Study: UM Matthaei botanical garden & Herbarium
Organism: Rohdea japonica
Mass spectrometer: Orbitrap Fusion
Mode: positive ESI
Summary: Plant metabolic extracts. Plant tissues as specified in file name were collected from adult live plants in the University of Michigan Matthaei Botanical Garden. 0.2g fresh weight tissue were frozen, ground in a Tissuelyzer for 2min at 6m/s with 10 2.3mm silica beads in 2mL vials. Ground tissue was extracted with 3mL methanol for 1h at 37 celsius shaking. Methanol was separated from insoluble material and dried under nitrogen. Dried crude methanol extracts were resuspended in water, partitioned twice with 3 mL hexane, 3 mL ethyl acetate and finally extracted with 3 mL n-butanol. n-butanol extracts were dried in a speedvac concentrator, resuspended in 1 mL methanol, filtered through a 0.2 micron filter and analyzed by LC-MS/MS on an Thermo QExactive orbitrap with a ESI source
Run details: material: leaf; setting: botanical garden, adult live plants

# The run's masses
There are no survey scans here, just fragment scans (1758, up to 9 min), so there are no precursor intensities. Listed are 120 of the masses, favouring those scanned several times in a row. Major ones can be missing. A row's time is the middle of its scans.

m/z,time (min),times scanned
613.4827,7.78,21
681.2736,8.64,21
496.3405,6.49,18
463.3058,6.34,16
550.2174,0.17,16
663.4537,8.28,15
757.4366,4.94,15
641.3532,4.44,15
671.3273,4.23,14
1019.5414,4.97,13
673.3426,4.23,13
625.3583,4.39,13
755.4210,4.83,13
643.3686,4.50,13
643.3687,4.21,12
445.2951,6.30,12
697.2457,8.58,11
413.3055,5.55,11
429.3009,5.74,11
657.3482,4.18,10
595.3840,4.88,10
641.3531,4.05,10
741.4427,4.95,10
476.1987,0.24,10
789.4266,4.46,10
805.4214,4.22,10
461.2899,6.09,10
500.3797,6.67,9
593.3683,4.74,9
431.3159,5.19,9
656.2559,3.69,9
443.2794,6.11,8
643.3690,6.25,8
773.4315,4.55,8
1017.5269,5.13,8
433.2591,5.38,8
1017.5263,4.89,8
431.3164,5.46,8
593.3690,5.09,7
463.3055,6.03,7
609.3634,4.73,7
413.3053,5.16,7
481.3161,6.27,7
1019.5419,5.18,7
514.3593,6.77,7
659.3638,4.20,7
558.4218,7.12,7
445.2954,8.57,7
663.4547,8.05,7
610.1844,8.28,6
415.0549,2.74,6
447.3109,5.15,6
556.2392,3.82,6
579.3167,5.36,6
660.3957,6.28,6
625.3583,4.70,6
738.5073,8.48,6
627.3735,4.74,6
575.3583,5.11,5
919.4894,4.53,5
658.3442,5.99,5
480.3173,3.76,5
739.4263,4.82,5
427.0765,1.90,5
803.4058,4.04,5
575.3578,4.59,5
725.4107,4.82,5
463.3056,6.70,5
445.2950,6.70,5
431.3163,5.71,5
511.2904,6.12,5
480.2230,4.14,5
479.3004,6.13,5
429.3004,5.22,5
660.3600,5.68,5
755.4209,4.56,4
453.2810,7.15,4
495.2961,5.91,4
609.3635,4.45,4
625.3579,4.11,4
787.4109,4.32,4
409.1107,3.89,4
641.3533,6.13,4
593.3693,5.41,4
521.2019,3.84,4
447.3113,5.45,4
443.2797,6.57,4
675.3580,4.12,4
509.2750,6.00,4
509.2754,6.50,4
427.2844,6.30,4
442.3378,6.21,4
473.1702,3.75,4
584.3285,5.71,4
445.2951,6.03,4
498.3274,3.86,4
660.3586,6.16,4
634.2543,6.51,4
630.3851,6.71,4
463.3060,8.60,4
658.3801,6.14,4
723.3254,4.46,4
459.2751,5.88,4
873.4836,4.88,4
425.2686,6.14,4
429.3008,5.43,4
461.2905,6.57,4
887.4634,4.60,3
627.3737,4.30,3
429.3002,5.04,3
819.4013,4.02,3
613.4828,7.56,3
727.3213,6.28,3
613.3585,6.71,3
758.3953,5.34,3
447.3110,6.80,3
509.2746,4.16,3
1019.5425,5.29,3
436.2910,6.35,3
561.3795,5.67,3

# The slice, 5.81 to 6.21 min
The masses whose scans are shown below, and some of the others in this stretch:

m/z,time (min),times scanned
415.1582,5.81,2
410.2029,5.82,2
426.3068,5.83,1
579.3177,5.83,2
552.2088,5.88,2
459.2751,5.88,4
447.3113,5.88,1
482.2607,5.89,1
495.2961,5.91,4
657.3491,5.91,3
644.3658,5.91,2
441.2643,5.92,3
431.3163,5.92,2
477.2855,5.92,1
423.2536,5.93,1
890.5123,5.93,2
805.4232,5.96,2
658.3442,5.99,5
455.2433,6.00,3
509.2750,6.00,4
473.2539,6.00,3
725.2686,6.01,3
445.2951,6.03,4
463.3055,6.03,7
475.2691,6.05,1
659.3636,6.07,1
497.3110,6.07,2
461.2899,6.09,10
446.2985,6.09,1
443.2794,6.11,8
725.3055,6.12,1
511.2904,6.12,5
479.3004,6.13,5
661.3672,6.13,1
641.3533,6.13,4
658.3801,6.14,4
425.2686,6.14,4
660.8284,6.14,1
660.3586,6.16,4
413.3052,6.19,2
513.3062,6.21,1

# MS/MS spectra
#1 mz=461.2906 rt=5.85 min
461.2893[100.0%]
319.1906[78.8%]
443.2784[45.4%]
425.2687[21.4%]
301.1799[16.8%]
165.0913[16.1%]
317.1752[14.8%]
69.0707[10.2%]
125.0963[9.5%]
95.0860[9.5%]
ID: Best ion formula, uncertain: C27H41O6+.
Peak formulas, by exact mass:
69.0707 C5H9+
95.0860 C7H11+
125.0963 C8H13O+
165.0913 C10H13O2+
301.1799 C19H25O3+
317.1752 C19H25O4+
319.1906 C19H27O4+
425.2687 C27H37O4+
443.2784 C27H39O5+
461.2893 C27H41O6+ (precursor)

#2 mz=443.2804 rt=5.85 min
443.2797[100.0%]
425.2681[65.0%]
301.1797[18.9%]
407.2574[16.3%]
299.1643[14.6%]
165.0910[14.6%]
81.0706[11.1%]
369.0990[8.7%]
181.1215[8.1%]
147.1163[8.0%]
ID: Formula candidates: C27H39O5+ 0.80. If C27H39O5+: assigned ions: 425.2681 C27H37O4+, 407.2574 C27H35O3+, 301.1797 C19H25O3+, 299.1643 C19H23O3+, 181.1215 C11H17O2+, 165.0910 C10H13O2+, 147.1163 C11H15+, 81.0706 C6H9+. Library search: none.

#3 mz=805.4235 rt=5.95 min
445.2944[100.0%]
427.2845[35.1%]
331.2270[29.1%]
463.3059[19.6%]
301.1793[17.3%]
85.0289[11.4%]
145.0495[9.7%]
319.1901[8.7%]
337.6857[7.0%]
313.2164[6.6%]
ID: Likely formula C39H64O17 ([M+H]+, ion C39H65O17+).
Peak formulas, by exact mass:
85.0289 C4H5O2+
145.0495 C6H9O4+
301.1793 C19H25O3+
313.2164 C21H29O2+
319.1901 C19H27O4+
331.2270 C21H31O3+
427.2845 C27H39O4+
445.2944 C27H41O5+
463.3059 C27H43O6+

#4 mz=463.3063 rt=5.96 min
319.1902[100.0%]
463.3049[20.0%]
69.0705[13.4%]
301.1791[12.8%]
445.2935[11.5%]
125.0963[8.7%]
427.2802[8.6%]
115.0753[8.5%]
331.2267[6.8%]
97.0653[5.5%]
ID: Likely formula C27H42O6 ([M+H]+, ion C27H43O6+).
Peak formulas, by exact mass:
69.0705 C5H9+
97.0653 C6H9O+
115.0753 C6H11O2+
125.0963 C8H13O+
301.1791 C19H25O3+
319.1902 C19H27O4+
331.2267 C21H31O3+
463.3049 C27H43O6+ (precursor)

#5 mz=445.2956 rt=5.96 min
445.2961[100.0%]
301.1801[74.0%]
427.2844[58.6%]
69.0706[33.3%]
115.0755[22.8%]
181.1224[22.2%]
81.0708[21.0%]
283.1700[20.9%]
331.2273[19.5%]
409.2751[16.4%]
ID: Appears at about the same time as scan 4, and the two masses fit one molecule, C27H42O6, as [M+H]+ there and [M+H-H2O]+ here. That would make the ion C27H41O5+.
Peak formulas, by exact mass:
69.0706 C5H9+
81.0708 C6H9+
115.0755 C6H11O2+
181.1224 C11H17O2+
283.1700 C19H23O2+
301.1801 C19H25O3+
331.2273 C21H31O3+
409.2751 C27H37O3+
427.2844 C27H39O4+
445.2961 C27H41O5+ (precursor)

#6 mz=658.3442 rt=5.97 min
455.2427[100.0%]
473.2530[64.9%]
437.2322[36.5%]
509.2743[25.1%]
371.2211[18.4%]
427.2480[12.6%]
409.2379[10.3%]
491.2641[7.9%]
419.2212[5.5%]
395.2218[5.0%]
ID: Composition C32H52NO13+; not identified further. A better scan would help confirm this. Some main peaks are unassigned, so the spectrum may be mixed.

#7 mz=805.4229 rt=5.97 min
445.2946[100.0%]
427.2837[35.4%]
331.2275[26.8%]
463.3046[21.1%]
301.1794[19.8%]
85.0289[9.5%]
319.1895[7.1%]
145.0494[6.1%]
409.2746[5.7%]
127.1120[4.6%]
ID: Likely formula C39H64O17 ([M+H]+, ion C39H65O17+). Class: Steroids and steroid derivatives.
Peak formulas, by exact mass:
85.0289 C4H5O2+
127.1120 C8H15O+
145.0494 C6H9O4+
301.1794 C19H25O3+
331.2275 C21H31O3+
409.2746 C27H37O3+
427.2837 C27H39O4+
445.2946 C27H41O5+
463.3046 C27H43O6+

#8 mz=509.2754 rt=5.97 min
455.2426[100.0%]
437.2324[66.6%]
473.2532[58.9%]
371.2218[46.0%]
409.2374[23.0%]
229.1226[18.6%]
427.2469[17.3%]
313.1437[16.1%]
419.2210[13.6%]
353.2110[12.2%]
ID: C27H40O9, [M+H]+: C1(O)C(O)C(O)C2(O)C(O)C(=O)C3C4CC5OC6(CCC(=C)CO6)C(C)C5C4(C)CCC3C2(C)C1O or an isomer (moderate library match).
Peak formulas, by exact mass:
229.1226 C15H17O2+
371.2218 C23H31O4+
409.2374 C26H33O4+
419.2210 C27H31O4+
427.2469 C26H35O5+
437.2324 C27H33O5+
455.2426 C27H35O6+
473.2532 C27H37O7+

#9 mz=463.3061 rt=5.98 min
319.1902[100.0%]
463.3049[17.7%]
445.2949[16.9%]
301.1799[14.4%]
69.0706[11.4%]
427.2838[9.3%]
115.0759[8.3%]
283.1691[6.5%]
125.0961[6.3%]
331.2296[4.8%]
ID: Likely formula C27H42O6 ([M+H]+, ion C27H43O6+).
Peak formulas, by exact mass:
69.0706 C5H9+
115.0759 C6H11O2+
125.0961 C8H13O+
301.1799 C19H25O3+
319.1902 C19H27O4+
427.2838 C27H39O4+
445.2949 C27H41O5+
463.3049 C27H43O6+ (precursor)

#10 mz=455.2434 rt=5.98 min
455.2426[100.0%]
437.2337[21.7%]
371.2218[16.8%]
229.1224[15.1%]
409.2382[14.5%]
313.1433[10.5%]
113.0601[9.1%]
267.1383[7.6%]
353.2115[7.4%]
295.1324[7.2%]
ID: Composition C27H35O6+; not identified further. May be an in-source fragment.
Peak formulas, by exact mass:
113.0601 C6H9O2+
229.1224 C15H17O2+
267.1383 C18H19O2+
295.1324 C19H19O3+
313.1433 C19H21O4+
353.2115 C23H29O3+
371.2218 C23H31O4+
409.2382 C26H33O4+
437.2337 C27H33O5+
455.2426 C27H35O6+ (precursor)

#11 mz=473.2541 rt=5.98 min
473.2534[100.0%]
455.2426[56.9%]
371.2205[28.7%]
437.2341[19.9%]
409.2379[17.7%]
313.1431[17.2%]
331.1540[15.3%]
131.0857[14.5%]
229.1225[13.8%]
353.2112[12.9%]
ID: Elutes with scan 8, and the two masses fit one molecule, C27H40O9, as [M+H]+ there and [M+H-2H2O]+ here. The ion is then C27H37O7+.
Peak formulas, by exact mass:
131.0857 C10H11+
229.1225 C15H17O2+
313.1431 C19H21O4+
331.1540 C19H23O5+
353.2112 C23H29O3+
409.2379 C26H33O4+
455.2426 C27H35O6+
473.2534 C27H37O7+ (precursor)

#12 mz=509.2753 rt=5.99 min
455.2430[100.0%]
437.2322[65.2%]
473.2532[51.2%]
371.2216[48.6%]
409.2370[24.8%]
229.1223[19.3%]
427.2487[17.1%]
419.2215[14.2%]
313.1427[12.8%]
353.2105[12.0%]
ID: [M+H]+ of C27H40O9; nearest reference C=C1CCC2(OC1)OC1CC3C4C(=O)C(O)C5(O)C(O)C(O)C(O)C(O)C5(C)C4CCC3(C)C1C2C, or a close isomer.
Peak formulas, by exact mass:
229.1223 C15H17O2+
371.2216 C23H31O4+
409.2370 C26H33O4+
419.2215 C27H31O4+
427.2487 C26H35O5+
437.2322 C27H33O5+
455.2430 C27H35O6+
473.2532 C27H37O7+

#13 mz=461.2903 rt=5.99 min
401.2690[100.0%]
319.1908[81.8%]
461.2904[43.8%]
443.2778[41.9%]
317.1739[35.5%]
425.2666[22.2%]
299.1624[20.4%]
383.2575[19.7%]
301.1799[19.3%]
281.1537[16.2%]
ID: Composition C27H41O6+; not identified further.
Peak formulas, by exact mass:
301.1799 C19H25O3+
319.1908 C19H27O4+
383.2575 C25H35O3+
401.2690 C25H37O4+
461.2904 C27H41O6+ (precursor)

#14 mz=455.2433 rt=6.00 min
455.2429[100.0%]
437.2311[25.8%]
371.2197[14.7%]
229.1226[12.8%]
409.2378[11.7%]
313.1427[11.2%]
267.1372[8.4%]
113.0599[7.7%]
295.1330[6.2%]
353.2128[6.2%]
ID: Composition C27H35O6+; not identified further. May be an in-source fragment.
Peak formulas, by exact mass:
113.0599 C6H9O2+
229.1226 C15H17O2+
267.1372 C18H19O2+
295.1330 C19H19O3+
313.1427 C19H21O4+
409.2378 C26H33O4+
455.2429 C27H35O6+ (precursor)

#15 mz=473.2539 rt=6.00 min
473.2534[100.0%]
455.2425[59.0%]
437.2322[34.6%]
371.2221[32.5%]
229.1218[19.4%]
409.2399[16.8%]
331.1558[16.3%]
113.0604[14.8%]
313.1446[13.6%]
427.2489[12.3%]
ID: Appears at about the same time as scan 8, and together they fit one molecule, C27H40O9, as [M+H]+ there and [M+H-2H2O]+ here. That would make the ion C27H37O7+.
Peak formulas, by exact mass:
113.0604 C6H9O2+
229.1218 C15H17O2+
313.1446 C19H21O4+
371.2221 C23H31O4+
427.2489 C26H35O5+
437.2322 C27H33O5+
455.2425 C27H35O6+
473.2534 C27H37O7+ (precursor)

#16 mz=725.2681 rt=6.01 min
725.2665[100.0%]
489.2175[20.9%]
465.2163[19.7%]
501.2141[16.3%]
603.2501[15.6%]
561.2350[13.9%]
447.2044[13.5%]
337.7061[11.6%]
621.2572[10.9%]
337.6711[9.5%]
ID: Formula candidates: C38H42N2NaO11+ 0.25. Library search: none.

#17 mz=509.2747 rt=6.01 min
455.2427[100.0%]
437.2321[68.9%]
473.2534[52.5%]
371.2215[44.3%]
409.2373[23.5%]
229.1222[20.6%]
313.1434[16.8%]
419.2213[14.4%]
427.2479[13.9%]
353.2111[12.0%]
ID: C27H40O9, [M+H]+: C=C1CCC2(OC1)OC1CC3C4C(=O)C(O)C5(O)C(O)C(O)C(O)C(O)C5(C)C4CCC3(C)C1C2C or an isomer (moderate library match).
Peak formulas, by exact mass:
229.1222 C15H17O2+
371.2215 C23H31O4+
409.2373 C26H33O4+
419.2213 C27H31O4+
427.2479 C26H35O5+
437.2321 C27H33O5+
455.2427 C27H35O6+
473.2534 C27H37O7+

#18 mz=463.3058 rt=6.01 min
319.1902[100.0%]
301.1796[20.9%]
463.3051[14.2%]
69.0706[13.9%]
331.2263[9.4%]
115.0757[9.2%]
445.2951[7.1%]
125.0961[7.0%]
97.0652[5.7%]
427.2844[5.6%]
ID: Composition C27H43O6+; not identified further.
Peak formulas, by exact mass:
69.0706 C5H9+
97.0652 C6H9O+
115.0757 C6H11O2+
125.0961 C8H13O+
301.1796 C19H25O3+
319.1902 C19H27O4+
331.2263 C21H31O3+
427.2844 C27H39O4+
445.2951 C27H41O5+
463.3051 C27H43O6+ (precursor)

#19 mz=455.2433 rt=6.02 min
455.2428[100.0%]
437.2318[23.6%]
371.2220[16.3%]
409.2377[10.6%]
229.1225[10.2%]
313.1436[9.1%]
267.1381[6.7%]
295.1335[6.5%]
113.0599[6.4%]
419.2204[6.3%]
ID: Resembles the [M+H-2H2O]+ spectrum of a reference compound (C=C1CCC2(OC1)OC1CC3C4C(O)C(=O)C5(O)C(O)C(O)C(O)C(O)C5(C)C4CCC3(C)C1C2C, m/z 473.2534); the precursor differs by -H2O. That gives C27H35O6+. The link is tentative.
Peak formulas, by exact mass:
113.0599 C6H9O2+
229.1225 C15H17O2+
267.1381 C18H19O2+
295.1335 C19H19O3+
313.1436 C19H21O4+
371.2220 C23H31O4+
409.2377 C26H33O4+
437.2318 C27H33O5+
455.2428 C27H35O6+ (precursor)

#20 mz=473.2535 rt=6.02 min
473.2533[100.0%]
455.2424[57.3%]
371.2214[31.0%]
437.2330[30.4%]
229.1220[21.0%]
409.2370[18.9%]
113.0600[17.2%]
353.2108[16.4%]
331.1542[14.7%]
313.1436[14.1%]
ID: Comes out with scan 8, and together they fit one molecule, C27H40O9, as [M+H]+ there and [M+H-2H2O]+ here. So this ion is probably C27H37O7+.
Peak formulas, by exact mass:
113.0600 C6H9O2+
229.1220 C15H17O2+
313.1436 C19H21O4+
331.1542 C19H23O5+
353.2108 C23H29O3+
371.2214 C23H31O4+
409.2370 C26H33O4+
437.2330 C27H33O5+
455.2424 C27H35O6+
473.2533 C27H37O7+ (precursor)

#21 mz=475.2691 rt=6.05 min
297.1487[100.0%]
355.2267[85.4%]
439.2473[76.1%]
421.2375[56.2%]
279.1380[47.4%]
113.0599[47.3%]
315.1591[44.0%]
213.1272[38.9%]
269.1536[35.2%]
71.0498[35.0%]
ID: Composition C27H39O7+; not identified further.
Peak formulas, by exact mass:
71.0498 C4H7O+
113.0599 C6H9O2+
213.1272 C15H17O+
269.1536 C18H21O2+
297.1487 C19H21O3+
315.1591 C19H23O4+
355.2267 C23H31O3+
421.2375 C27H33O4+
439.2473 C27H35O5+

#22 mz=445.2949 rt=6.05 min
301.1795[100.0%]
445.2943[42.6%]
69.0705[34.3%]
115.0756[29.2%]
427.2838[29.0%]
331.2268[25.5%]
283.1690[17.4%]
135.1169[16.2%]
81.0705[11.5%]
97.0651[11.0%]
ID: Comes out with scan 4, and together they fit one molecule, C27H42O6, as [M+H]+ there and [M+H-H2O]+ here. The ion is then C27H41O5+.
Peak formulas, by exact mass:
69.0705 C5H9+
81.0705 C6H9+
97.0651 C6H9O+
115.0756 C6H11O2+
135.1169 C10H15+
283.1690 C19H23O2+
301.1795 C19H25O3+
331.2268 C21H31O3+
427.2838 C27H39O4+
445.2943 C27H41O5+ (precursor)

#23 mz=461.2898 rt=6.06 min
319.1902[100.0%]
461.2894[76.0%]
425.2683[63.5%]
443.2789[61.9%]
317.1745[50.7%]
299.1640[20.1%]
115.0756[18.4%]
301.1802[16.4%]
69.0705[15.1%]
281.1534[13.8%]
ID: Composition C27H41O6+; not identified further.
Peak formulas, by exact mass:
69.0705 C5H9+
115.0756 C6H11O2+
299.1640 C19H23O3+
301.1802 C19H25O3+
317.1745 C19H25O4+
319.1902 C19H27O4+
425.2683 C27H37O4+
443.2789 C27H39O5+
461.2894 C27H41O6+ (precursor)

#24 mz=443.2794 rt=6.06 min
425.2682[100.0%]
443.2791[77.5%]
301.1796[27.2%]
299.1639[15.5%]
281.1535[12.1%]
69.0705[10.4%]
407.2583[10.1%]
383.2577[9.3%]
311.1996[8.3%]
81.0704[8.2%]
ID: Composition C27H39O5+; not identified further. May be an in-source fragment.
Peak formulas, by exact mass:
69.0705 C5H9+
81.0704 C6H9+
281.1535 C19H21O2+
299.1639 C19H23O3+
301.1796 C19H25O3+
383.2577 C25H35O3+
407.2583 C27H35O3+
425.2682 C27H37O4+
443.2791 C27H39O5+ (precursor)

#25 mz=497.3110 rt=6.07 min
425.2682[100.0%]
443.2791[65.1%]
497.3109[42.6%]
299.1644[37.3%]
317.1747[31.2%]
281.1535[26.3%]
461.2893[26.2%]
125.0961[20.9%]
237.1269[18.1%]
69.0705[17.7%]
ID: Likely formula C27H44O8 ([M+H]+, ion C27H45O8+).
Peak formulas, by exact mass:
69.0705 C5H9+
125.0961 C8H13O+
237.1269 C17H17O+
425.2682 C27H37O4+
443.2791 C27H39O5+
461.2893 C27H41O6+
497.3109 C27H45O8+ (precursor)

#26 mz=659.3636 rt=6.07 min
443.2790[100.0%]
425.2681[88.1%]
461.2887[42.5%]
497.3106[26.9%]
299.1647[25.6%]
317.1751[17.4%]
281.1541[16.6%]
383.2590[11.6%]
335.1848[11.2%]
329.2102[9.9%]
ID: Likely formula C33H54O13 ([M+H]+, ion C33H55O13+). Some main peaks are unassigned, so the spectrum may be mixed.

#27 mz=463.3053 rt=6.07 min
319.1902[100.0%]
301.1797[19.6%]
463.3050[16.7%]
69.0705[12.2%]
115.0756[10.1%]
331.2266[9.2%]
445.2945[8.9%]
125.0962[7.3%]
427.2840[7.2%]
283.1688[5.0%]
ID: Composition C27H43O6+; not identified further.
Peak formulas, by exact mass:
69.0705 C5H9+
115.0756 C6H11O2+
125.0962 C8H13O+
301.1797 C19H25O3+
319.1902 C19H27O4+
331.2266 C21H31O3+
427.2840 C27H39O4+
445.2945 C27H41O5+
463.3050 C27H43O6+ (precursor)

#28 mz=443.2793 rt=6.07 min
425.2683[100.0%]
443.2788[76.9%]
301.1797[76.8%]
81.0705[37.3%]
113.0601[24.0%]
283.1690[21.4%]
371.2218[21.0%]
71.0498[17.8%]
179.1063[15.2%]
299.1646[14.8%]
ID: Composition C27H39O5+; not identified further.
Peak formulas, by exact mass:
71.0498 C4H7O+
81.0705 C6H9+
113.0601 C6H9O2+
179.1063 C11H15O2+
283.1690 C19H23O2+
299.1646 C19H23O3+
301.1797 C19H25O3+
371.2218 C23H31O4+
425.2683 C27H37O4+
443.2788 C27H39O5+ (precursor)

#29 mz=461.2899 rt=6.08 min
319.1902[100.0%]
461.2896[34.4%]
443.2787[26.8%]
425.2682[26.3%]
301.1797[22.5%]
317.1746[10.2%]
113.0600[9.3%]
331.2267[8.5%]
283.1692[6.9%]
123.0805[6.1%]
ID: Appears at about the same time as scan 25, and the two masses fit one molecule, C27H44O8, as [M+H]+ there and [M+H-2H2O]+ here. That would make the ion C27H41O6+.
Peak formulas, by exact mass:
113.0600 C6H9O2+
123.0805 C8H11O+
283.1692 C19H23O2+
301.1797 C19H25O3+
317.1746 C19H25O4+
319.1902 C19H27O4+
331.2267 C21H31O3+
425.2682 C27H37O4+
443.2787 C27H39O5+
461.2896 C27H41O6+ (precursor)

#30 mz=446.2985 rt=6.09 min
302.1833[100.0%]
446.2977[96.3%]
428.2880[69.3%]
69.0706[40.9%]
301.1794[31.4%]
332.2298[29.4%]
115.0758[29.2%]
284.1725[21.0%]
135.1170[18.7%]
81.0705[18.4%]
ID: Composition C27H41O5+; not identified further. The selected precursor is its M+1 isotope peak.

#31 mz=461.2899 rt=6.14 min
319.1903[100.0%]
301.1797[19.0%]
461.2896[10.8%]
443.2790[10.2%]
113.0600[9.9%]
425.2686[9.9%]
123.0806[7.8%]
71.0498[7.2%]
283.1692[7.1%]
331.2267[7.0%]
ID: Comes out with scan 25, and the two masses fit one molecule, C27H44O8, as [M+H]+ there and [M+H-2H2O]+ here. The ion is then C27H41O6+.
Peak formulas, by exact mass:
71.0498 C4H7O+
113.0600 C6H9O2+
123.0806 C8H11O+
283.1692 C19H23O2+
301.1797 C19H25O3+
319.1903 C19H27O4+
331.2267 C21H31O3+
425.2686 C27H37O4+
443.2790 C27H39O5+
461.2896 C27H41O6+ (precursor)

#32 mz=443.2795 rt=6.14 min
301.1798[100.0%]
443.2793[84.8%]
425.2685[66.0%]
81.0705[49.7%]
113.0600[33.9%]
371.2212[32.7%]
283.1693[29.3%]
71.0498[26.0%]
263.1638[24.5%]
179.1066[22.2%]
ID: Composition C27H39O5+; not identified further.
Peak formulas, by exact mass:
71.0498 C4H7O+
81.0705 C6H9+
113.0600 C6H9O2+
179.1066 C11H15O2+
263.1638 C16H23O3+
283.1693 C19H23O2+
301.1798 C19H25O3+
371.2212 C23H31O4+
425.2685 C27H37O4+
443.2793 C27H39O5+ (precursor)

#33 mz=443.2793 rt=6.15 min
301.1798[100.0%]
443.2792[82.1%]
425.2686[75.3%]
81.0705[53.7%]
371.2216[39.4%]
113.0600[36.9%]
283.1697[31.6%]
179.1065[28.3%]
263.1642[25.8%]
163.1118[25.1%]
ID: Composition C27H39O5+; not identified further.
Peak formulas, by exact mass:
81.0705 C6H9+
113.0600 C6H9O2+
163.1118 C11H15O+
179.1065 C11H15O2+
263.1642 C16H23O3+
283.1697 C19H23O2+
301.1798 C19H25O3+
371.2216 C23H31O4+
425.2686 C27H37O4+
443.2792 C27H39O5+ (precursor)

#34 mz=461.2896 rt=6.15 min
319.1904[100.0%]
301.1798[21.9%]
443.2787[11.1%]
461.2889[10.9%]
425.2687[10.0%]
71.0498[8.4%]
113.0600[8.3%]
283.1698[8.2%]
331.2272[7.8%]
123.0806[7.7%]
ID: Appears at about the same time as scan 25, and together they fit one molecule, C27H44O8, as [M+H]+ there and [M+H-2H2O]+ here. So this ion is probably C27H41O6+.
Peak formulas, by exact mass:
71.0498 C4H7O+
113.0600 C6H9O2+
123.0806 C8H11O+
283.1698 C19H23O2+
301.1798 C19H25O3+
319.1904 C19H27O4+
331.2272 C21H31O3+
425.2687 C27H37O4+
443.2787 C27H39O5+
461.2889 C27H41O6+ (precursor)

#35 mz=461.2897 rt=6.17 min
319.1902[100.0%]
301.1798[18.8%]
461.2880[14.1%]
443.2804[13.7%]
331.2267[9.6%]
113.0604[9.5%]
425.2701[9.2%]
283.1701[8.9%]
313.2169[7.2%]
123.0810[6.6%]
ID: Comes out with scan 25, and together they fit one molecule, C27H44O8, as [M+H]+ there and [M+H-2H2O]+ here. That would make the ion C27H41O6+.
Peak formulas, by exact mass:
113.0604 C6H9O2+
123.0810 C8H11O+
283.1701 C19H23O2+
301.1798 C19H25O3+
313.2169 C21H29O2+
319.1902 C19H27O4+
331.2267 C21H31O3+
425.2701 C27H37O4+
443.2804 C27H39O5+
461.2880 C27H41O6+ (precursor)

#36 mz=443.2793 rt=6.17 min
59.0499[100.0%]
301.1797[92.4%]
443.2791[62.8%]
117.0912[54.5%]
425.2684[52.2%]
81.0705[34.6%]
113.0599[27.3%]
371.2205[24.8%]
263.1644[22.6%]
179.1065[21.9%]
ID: Composition C27H39O5+; not identified further. May be an in-source fragment.
Peak formulas, by exact mass:
59.0499 C3H7O+
81.0705 C6H9+
113.0599 C6H9O2+
117.0912 C6H13O2+
179.1065 C11H15O2+
263.1644 C16H23O3+
301.1797 C19H25O3+
425.2684 C27H37O4+
443.2791 C27H39O5+ (precursor)

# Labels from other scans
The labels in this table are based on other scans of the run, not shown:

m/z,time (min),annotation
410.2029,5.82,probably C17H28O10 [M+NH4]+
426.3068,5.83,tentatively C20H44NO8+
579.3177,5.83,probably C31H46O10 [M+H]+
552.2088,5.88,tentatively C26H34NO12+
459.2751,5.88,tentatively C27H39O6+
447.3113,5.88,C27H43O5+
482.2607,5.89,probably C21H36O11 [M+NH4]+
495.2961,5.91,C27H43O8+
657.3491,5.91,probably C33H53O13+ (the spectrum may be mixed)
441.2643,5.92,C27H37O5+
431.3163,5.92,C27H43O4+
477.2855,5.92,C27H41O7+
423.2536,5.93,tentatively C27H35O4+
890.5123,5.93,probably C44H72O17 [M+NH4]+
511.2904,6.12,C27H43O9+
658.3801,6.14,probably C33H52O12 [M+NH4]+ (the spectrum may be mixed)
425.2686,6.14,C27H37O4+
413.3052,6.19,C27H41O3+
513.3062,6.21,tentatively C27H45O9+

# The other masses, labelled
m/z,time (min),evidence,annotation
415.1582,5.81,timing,probably [M+Na]+ of the molecule that gives 410.2029 (C17H28O10)
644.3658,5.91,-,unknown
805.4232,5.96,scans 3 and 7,probably C39H64O17 [M+H]+
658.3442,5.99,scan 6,probably C32H52NO13+ (the spectrum may be mixed)
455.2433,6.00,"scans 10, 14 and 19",C27H35O6+
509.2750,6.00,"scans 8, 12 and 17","tentatively C=C1CCC2(OC1)OC1CC3C4C(=O)C(O)C5(O)C(O)C(O)C(O)C(O)C5(C)C4CCC3(C)C1C2C or an isomer, C27H40O9 [M+H]+"
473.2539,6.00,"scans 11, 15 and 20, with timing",probably [M+H-2H2O]+ of the molecule that gives 509.2750 (C27H40O9)
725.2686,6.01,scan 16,unknown
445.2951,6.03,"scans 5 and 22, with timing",probably [M+H-H2O]+ of the molecule that gives 463.3055 (C27H42O6)
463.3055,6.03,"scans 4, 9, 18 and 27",probably C27H42O6 [M+H]+
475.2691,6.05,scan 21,C27H39O7+
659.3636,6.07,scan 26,probably C33H54O13 [M+H]+ (the spectrum may be mixed)
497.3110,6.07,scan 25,probably C27H44O8 [M+H]+
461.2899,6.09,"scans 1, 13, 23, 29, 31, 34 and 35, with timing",probably [M+H-2H2O]+ of the molecule that gives 497.3110 (C27H44O8)
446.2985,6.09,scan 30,perhaps an isotope peak of C27H41O5+
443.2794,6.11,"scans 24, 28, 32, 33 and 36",C27H39O5+
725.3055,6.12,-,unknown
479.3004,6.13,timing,probably [M+H-H2O]+ of the molecule that gives 497.3110 (C27H44O8)
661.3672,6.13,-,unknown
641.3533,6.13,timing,probably [M+H]+ of the molecule that gives 658.3801 (C33H52O12)
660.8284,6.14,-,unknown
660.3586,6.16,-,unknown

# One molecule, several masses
- At 5.82 min, 2 masses probably come from one molecule, C17H28O10: 410.2029 [M+NH4]+ and 415.1582 [M+Na]+.
- At 6.00 min, 2 masses probably come from one molecule, tentatively C=C1CCC2(OC1)OC1CC3C4C(=O)C(O)C5(O)C(O)C(O)C(O)C(O)C5(C)C4CCC3(C)C1C2C or an isomer (C27H40O9): 509.2750 [M+H]+ and 473.2539 [M+H-2H2O]+.
- At 6.03 min, 2 masses probably come from one molecule, C27H42O6: 463.3055 [M+H]+ and 445.2951 [M+H-H2O]+.
- At 6.07 min, 3 masses probably come from one molecule, C27H44O8: 497.3110 [M+H]+, 479.3004 [M+H-H2O]+ and 461.2899 [M+H-2H2O]+.
- At 6.14 min, 2 masses probably come from one molecule, C33H52O12: 658.3801 [M+NH4]+ and 641.3533 [M+H]+.